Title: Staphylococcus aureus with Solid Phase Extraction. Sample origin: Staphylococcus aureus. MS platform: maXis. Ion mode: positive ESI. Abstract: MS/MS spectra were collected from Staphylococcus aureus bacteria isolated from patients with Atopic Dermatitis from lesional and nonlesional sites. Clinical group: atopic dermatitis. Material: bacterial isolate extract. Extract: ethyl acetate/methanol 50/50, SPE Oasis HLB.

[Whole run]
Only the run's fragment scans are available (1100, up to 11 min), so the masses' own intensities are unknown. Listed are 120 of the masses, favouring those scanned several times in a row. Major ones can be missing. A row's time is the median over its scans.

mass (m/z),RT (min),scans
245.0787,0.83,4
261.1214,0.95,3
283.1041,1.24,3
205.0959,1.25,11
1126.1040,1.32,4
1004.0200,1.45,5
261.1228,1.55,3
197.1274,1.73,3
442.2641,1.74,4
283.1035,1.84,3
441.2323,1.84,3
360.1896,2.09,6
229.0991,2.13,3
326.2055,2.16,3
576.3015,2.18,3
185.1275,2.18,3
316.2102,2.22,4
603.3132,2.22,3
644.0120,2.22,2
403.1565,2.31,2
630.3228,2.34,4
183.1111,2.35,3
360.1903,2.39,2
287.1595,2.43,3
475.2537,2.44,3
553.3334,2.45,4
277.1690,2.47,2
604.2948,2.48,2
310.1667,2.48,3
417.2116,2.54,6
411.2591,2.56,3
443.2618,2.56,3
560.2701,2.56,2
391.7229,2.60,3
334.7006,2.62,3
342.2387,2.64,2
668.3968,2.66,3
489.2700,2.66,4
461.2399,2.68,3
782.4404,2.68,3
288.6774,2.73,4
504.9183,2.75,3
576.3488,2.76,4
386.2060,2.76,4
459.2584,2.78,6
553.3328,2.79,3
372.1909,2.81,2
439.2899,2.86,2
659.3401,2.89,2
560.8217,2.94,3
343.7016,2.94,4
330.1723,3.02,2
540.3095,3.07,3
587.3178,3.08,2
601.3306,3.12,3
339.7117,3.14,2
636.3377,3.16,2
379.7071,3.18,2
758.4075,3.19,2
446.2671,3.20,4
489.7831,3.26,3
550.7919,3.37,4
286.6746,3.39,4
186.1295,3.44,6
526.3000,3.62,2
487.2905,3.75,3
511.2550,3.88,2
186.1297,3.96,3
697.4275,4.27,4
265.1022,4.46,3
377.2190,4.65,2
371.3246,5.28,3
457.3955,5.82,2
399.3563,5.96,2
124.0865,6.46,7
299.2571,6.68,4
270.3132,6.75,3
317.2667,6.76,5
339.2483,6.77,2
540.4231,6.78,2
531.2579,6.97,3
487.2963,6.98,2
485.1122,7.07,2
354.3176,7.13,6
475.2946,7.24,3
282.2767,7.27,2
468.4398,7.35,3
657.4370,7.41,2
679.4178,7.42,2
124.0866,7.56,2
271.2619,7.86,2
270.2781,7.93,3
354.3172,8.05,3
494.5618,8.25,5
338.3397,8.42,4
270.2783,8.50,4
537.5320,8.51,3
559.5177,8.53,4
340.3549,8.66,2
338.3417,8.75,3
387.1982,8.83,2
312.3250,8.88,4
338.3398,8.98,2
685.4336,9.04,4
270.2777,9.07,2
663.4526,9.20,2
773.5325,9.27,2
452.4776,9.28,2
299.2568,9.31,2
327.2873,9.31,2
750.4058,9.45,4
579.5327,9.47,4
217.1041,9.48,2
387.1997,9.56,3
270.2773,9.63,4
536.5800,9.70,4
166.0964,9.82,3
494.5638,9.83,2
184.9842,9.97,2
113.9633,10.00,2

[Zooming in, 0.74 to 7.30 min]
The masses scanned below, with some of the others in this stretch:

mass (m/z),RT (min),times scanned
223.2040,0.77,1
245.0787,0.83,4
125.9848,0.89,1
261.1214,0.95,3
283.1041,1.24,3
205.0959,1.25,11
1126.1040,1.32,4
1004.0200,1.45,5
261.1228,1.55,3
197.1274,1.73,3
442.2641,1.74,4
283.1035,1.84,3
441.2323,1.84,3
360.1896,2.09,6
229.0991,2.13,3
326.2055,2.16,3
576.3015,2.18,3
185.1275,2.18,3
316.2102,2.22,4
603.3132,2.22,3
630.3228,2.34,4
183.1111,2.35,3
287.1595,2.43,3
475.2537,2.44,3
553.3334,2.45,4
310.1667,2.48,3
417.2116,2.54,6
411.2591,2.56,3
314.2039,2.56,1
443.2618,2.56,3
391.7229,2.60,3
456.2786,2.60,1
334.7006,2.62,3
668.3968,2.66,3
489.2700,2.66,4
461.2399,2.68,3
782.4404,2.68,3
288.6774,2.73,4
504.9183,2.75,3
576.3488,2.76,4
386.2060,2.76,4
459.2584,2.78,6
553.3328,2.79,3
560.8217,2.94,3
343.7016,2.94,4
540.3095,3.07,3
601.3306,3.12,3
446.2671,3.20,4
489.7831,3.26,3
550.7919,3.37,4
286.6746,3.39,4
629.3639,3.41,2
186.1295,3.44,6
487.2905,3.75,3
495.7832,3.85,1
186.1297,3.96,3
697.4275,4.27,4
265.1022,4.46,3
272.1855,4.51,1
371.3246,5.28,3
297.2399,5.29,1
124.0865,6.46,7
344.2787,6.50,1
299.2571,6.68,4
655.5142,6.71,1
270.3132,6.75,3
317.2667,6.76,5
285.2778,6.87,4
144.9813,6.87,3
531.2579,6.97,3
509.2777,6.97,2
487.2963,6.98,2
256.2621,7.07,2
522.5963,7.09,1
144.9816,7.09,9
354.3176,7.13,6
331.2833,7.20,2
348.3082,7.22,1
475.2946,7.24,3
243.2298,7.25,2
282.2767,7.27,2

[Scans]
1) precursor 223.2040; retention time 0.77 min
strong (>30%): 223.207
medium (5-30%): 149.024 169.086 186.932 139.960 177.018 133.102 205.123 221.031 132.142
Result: Best ion formula, uncertain: C15H27O+. A better scan would help confirm this. Some main peaks are unassigned, so the spectrum may be mixed.

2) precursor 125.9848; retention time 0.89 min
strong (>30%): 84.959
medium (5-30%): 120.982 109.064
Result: Reads as inorganic or metal-containing ion. (p = 0.80)

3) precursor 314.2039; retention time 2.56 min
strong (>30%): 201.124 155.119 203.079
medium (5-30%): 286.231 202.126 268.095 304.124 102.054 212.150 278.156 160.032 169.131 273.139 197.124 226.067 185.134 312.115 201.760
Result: Best ion formula, uncertain: C15H28N3O4+. This spectrum alone may not be enough to confirm it.

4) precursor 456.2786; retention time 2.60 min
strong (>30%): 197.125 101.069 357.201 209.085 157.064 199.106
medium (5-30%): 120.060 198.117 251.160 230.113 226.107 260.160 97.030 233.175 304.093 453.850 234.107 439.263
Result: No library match. Formula: undetermined. Small ions: 101.069 C4H9N2O+, 97.030 C5H5O2+.

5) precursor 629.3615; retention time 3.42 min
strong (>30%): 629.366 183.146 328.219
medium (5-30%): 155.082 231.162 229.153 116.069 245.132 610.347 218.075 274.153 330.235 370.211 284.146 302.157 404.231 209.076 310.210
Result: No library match. Formula: undetermined. Small ions: 116.069 C5H10NO2+.

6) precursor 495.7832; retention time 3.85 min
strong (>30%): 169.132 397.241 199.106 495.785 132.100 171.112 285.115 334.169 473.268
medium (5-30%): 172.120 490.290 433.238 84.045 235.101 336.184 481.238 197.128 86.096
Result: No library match. Formula: undetermined. Small ions: 86.096 C5H12N+, 84.045 C4H6NO+. Often a marker: 86.096 (leucine or isoleucine immonium), 84.045 (glutamate or glutamine fragment); isomers are possible.

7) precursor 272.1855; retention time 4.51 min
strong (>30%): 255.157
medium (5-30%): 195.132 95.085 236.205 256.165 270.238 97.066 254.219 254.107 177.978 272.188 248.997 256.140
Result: Best ion formula, uncertain: C14H26NO4+. This ion alone may not settle the call. (p = 0.65).
Annotated peaks: m/z 272.188 C14H26NO4+ precursor; m/z 255.157 C14H23O4+ loss of NH3; m/z 97.066 C6H9O+; m/z 95.085 C7H11+

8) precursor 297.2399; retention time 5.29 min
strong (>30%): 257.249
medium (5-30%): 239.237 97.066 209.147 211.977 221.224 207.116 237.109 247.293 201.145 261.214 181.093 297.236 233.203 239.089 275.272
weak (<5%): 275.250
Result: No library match. Formula candidates: C18H33O3+ 0.11.

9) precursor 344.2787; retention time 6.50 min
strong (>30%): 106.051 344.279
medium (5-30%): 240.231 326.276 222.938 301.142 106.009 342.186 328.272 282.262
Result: Best ion formula, uncertain: C19H38NO4+. (p = 0.63).
Annotated peaks: m/z 344.279 C19H38NO4+ precursor; m/z 240.231 C15H30NO+; m/z 106.051 C3H8NO3+

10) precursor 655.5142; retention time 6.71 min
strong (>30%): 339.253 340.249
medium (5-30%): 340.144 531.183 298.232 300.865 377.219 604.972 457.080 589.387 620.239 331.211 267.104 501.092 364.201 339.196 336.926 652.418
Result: Best ion formula, uncertain: C36H72NaO8+. A better scan would help confirm this. Some main peaks are unassigned, so the spectrum may be mixed.

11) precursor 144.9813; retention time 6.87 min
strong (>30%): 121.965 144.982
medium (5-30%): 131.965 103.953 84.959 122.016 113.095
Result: Reads as inorganic or metal-containing ion. (p = 0.80)

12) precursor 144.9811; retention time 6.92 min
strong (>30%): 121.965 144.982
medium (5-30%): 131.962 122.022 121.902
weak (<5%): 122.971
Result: Reads as inorganic or metal-containing ion. (p = 0.80)

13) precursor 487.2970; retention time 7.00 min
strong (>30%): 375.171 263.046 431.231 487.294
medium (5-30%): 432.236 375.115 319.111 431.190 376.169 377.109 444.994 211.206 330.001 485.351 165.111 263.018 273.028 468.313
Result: Tentatively CC(C)(C)c1cc2c(c(C(C)(C)C)c1)OP(=O)(O)Oc1c(cc(C(C)(C)C)cc1C(C)(C)C)C2 (C29H43O4P, [M+H]+). A better scan would help confirm this. (p = 0.52).
Chance of each structure for C29H43O4P [M+H]+: CC(C)(C)c1cc2c(c(C(C)(C)C)c1)OP(=O)(O)Oc1c(cc(C(C)(C)C)cc1C(C)(C)C)C2 0.52; something else 0.48
Annotated peaks: m/z 487.294 C29H44O4P+ precursor; m/z 431.231 C25H36O4P+ loss of C4H8; m/z 375.171 C21H28O4P+; m/z 319.111 C17H20O4P+; m/z 211.206 C14H27O+

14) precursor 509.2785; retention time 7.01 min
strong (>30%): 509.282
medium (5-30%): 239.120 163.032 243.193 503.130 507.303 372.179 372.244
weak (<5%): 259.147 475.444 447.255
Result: Appears at about the same time as scan 13, and the two masses fit one molecule, C29H43O4P, as [M+H]+ there and [M+Na]+ here. The ion is then C29H43NaO4P+.

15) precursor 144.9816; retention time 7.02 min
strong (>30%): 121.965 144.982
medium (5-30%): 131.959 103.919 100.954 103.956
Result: Reads as inorganic or metal-containing ion. (p = 0.80)

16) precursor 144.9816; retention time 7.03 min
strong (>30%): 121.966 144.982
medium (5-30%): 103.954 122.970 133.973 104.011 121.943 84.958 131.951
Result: Reads as inorganic or metal-containing ion. (p = 0.80)

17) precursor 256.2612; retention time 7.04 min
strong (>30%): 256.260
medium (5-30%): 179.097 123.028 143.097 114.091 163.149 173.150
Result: Best ion formula, uncertain: C16H34NO+. A better scan would help confirm this.

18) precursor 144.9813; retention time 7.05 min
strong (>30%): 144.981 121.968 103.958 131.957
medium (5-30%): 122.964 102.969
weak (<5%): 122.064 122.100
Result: Reads as inorganic or metal-containing ion. (p = 0.80)

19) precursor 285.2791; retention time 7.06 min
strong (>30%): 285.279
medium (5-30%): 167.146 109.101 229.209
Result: Best ion formula, uncertain: C18H37O2+.

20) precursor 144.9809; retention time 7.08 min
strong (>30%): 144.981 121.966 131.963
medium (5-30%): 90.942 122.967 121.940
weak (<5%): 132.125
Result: Best ion formula, uncertain: C5H2N2NaS+. A better scan would help confirm this. Some main peaks are unassigned, so the spectrum may be mixed.

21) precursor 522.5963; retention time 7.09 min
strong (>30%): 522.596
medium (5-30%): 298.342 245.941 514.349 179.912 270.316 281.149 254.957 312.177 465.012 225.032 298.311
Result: Best ion formula, uncertain: C36H76N+.

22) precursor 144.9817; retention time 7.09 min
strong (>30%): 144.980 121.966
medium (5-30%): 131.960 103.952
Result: Reads as inorganic or metal-containing ion. (p = 0.80)

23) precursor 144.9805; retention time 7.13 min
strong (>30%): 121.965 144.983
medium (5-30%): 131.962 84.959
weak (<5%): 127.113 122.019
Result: Reads as iron adduct ion (FeC3H7NO2+). A better scan would help confirm this. (p = 0.93)

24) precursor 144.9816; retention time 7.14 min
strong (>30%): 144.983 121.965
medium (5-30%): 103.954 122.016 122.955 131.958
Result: Reads as iron adduct ion (FeC3H7NO2+). (p = 0.95)

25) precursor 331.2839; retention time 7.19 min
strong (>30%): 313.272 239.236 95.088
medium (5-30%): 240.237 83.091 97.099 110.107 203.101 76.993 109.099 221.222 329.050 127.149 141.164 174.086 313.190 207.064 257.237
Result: Tentatively the lipid MG 16:0 (C19H38O4, [M+H]+). (p = 0.53).
Annotated peaks: m/z 313.272 C19H37O3+ loss of H2O; m/z 239.236 C16H31O+ loss of C3H8O3; m/z 141.164 C10H21+; m/z 127.149 C9H19+; m/z 109.099 C8H13+; m/z 97.099 C7H13+

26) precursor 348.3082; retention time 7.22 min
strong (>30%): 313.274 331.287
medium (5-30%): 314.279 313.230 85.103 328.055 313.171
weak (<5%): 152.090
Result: Elutes with scan 25, and together they fit one molecule, C19H38O4, as [M+H]+ there and [M+NH4]+ here. Tentatively the lipid MG 16:0 (C19H38O4, [M+NH4]+). (p = 0.52).
Annotated peaks: m/z 331.287 C19H39O4+ loss of NH3; m/z 313.274 C19H37O3+ loss of H2O + NH3; m/z 152.090 C5H14NO4+

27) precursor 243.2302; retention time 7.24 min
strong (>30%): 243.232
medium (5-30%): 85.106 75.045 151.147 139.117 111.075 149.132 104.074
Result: Best ion formula, uncertain: C15H31O2+.

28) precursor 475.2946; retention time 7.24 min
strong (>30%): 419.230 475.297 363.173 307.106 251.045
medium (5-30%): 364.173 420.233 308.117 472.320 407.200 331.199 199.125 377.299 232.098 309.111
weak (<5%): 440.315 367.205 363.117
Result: Tentatively bis(2,4-ditert-butylphenyl) hydrogen phosphate, CC(C)(C)c1ccc(OP(=O)(O)Oc2ccc(C(C)(C)C)cc2C(C)(C)C)c(C(C)(C)C)c1 (C28H43O4P, [M+H]+). (p = 0.54).
Chance of each structure for C28H43O4P [M+H]+: bis(2,4-ditert-butylphenyl) hydrogen phosphate, CC(C)(C)c1ccc(OP(=O)(O)Oc2ccc(C(C)(C)C)cc2C(C)(C)C)c(C(C)(C)C)c1 0.54; bis(3,5-ditert-butylphenyl) hydrogen phosphate, CC(C)(C)c1cc(OP(=O)(O)Oc2cc(C(C)(C)C)cc(C(C)(C)C)c2)cc(C(C)(C)C)c1 0.04; something else 0.42
Annotated peaks: m/z 475.297 C28H44O4P+ precursor; m/z 419.230 C24H36O4P+ loss of C4H8; m/z 367.205 C20H32O4P+; m/z 363.173 C20H28O4P+; m/z 331.199 C17H32O4P+; m/z 307.106 C16H20O4P+; m/z 251.045 C12H12O4P+

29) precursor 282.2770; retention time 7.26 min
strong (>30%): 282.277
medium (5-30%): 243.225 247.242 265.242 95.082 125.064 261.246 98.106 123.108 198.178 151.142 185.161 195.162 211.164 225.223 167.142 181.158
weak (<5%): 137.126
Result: The ion is C18H36NO+. A better scan would help confirm this.

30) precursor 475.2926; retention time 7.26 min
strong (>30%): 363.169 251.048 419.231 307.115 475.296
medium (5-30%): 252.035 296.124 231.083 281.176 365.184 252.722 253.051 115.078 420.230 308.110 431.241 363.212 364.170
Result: The ion is C28H44O4P+. A better scan would help confirm this.

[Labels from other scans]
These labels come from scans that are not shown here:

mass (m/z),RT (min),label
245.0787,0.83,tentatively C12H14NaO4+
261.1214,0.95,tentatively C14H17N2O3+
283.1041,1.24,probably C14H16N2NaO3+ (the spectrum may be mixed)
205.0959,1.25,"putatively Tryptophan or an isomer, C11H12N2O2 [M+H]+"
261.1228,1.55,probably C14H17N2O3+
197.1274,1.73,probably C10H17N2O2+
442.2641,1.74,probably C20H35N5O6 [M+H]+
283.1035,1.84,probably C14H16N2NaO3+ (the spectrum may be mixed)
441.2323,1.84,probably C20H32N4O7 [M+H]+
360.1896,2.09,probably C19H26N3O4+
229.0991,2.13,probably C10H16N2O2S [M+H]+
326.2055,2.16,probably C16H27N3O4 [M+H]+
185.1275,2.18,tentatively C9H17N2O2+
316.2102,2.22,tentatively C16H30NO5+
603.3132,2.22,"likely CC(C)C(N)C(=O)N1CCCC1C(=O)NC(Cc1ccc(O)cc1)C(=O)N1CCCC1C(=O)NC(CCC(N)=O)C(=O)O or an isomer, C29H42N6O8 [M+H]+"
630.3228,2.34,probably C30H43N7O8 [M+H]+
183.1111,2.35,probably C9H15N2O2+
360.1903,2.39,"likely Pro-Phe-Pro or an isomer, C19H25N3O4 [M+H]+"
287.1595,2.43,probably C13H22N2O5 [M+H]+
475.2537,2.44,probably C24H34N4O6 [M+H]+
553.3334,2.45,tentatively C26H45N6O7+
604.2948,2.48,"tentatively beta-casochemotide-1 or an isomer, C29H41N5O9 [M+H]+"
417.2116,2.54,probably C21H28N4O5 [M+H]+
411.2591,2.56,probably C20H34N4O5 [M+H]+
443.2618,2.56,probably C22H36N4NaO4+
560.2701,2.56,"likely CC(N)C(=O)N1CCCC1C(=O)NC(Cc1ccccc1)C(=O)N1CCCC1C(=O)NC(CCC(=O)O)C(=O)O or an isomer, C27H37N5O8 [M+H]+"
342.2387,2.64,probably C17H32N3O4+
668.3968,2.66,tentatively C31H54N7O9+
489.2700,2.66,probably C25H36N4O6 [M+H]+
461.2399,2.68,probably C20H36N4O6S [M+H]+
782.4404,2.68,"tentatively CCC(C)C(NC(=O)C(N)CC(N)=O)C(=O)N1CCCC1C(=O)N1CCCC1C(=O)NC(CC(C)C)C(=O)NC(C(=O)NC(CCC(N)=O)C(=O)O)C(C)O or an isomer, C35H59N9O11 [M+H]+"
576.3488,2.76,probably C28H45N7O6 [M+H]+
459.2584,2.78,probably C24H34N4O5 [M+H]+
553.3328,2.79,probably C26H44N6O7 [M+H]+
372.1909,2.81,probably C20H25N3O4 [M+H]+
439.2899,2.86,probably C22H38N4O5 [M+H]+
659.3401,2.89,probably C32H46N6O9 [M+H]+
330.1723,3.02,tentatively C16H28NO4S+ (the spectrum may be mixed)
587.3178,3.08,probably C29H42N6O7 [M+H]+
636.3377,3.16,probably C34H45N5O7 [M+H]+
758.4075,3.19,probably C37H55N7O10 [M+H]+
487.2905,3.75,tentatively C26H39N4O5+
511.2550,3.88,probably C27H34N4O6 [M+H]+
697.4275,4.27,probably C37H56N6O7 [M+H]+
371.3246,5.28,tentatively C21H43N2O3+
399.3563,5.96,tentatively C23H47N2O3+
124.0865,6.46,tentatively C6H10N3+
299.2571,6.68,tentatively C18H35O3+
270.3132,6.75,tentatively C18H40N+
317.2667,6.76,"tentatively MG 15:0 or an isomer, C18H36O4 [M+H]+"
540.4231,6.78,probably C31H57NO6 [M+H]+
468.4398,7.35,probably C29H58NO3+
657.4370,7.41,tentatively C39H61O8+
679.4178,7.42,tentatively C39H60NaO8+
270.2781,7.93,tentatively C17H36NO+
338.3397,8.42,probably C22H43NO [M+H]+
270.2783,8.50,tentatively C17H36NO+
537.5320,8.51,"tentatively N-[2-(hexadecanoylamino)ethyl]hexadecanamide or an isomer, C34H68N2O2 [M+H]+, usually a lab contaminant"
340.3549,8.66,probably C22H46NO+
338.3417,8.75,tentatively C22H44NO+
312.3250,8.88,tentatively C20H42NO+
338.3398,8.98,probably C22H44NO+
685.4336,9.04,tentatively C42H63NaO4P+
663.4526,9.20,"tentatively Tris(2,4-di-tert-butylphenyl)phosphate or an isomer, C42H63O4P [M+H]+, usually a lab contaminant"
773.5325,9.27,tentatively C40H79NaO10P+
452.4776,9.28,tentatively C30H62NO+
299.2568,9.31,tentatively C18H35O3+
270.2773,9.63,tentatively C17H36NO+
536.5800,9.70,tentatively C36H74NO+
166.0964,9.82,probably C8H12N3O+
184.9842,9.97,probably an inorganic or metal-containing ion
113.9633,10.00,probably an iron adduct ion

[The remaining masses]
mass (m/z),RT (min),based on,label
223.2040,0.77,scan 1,tentatively C15H27O+ (the spectrum may be mixed)
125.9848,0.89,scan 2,probably an inorganic or metal-containing ion
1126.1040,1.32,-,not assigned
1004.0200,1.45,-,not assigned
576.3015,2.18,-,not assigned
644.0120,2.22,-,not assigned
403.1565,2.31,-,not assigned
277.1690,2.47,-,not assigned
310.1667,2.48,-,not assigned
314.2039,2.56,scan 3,tentatively C15H28N3O4+
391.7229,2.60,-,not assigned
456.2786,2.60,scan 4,not assigned
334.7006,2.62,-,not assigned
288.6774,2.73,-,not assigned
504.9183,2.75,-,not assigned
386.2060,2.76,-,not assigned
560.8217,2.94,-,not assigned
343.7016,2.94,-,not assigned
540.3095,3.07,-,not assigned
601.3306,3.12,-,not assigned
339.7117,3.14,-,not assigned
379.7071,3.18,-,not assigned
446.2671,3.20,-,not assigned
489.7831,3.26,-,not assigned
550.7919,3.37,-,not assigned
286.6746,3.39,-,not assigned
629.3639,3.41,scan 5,not assigned
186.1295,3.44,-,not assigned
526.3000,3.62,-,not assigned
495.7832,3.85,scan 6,not assigned
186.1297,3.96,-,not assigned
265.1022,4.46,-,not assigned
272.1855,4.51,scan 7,tentatively C14H26NO4+
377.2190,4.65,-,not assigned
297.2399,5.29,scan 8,not assigned
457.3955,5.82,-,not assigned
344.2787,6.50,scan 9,tentatively C19H38NO4+
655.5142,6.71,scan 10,tentatively C36H72NaO8+ (the spectrum may be mixed)
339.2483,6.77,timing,probably [M+Na]+ of the molecule that gives 317.2667 (tentatively MG 15:0 or an isomer)
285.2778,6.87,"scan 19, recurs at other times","tentatively C18H37O2+ (perhaps background, or a peak's tail)"
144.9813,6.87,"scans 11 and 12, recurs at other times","probably an inorganic or metal-containing ion (perhaps background, or a peak's tail)"
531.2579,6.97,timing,"probably [M+2Na-H]+ of the molecule that gives 487.2963 (C29H43O4P), usually a lab contaminant"
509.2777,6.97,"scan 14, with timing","probably [M+Na]+ of the molecule that gives 487.2963 (C29H43O4P), usually a lab contaminant"
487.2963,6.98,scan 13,"tentatively CC(C)(C)c1cc2c(c(C(C)(C)C)c1)OP(=O)(O)Oc1c(cc(C(C)(C)C)cc1C(C)(C)C)C2, C29H43O4P [M+H]+, usually a lab contaminant"
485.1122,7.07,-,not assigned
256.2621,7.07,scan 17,tentatively C16H34NO+
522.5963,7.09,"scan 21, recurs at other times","tentatively C36H76N+ (perhaps background, or a peak's tail)"
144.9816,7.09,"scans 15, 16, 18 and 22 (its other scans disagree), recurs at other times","probably an inorganic or metal-containing ion (perhaps background, or a peak's tail)"
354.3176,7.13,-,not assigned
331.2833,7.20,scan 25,"tentatively MG 16:0, C19H38O4 [M+H]+"
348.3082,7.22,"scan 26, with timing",probably [M+NH4]+ of the molecule that gives 331.2833 (tentatively MG 16:0)
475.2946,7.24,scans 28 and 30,"tentatively bis(2,4-ditert-butylphenyl) hydrogen phosphate, C28H43O4P [M+H]+, usually a lab contaminant"
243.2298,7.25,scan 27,tentatively C15H31O2+
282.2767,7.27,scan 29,probably C18H36NO+
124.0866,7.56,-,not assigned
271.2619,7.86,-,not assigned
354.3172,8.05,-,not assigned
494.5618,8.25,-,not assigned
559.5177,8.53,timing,"probably [M+Na]+ of the molecule that gives 537.5320 (tentatively N-[2-(hexadecanoylamino)ethyl]hexadecanamide or an isomer), usually a lab contaminant"
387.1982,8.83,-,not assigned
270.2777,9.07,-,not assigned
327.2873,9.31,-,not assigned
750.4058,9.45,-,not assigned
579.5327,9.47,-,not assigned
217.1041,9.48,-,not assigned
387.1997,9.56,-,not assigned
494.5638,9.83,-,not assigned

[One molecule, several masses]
- At 6.76 min, 2 masses probably come from one molecule, tentatively MG 15:0 or an isomer (C18H36O4): 317.2667 [M+H]+ and 339.2483 [M+Na]+.
- At 6.98 min, 3 masses probably come from one molecule, tentatively CC(C)(C)c1cc2c(c(C(C)(C)C)c1)OP(=O)(O)Oc1c(cc(C(C)(C)C)cc1C(C)(C)C)C2 (C29H43O4P), usually a lab contaminant: 487.2963 [M+H]+, 509.2777 [M+Na]+ and 531.2579 [M+2Na-H]+.
- At 7.20 min, 2 masses probably come from one molecule, tentatively MG 16:0 (C19H38O4): 331.2833 [M+H]+ and 348.3082 [M+NH4]+.
- At 8.51 min, 2 masses probably come from one molecule, tentatively N-[2-(hexadecanoylamino)ethyl]hexadecanamide or an isomer (C34H68N2O2), usually a lab contaminant: 537.5320 [M+H]+ and 559.5177 [M+Na]+.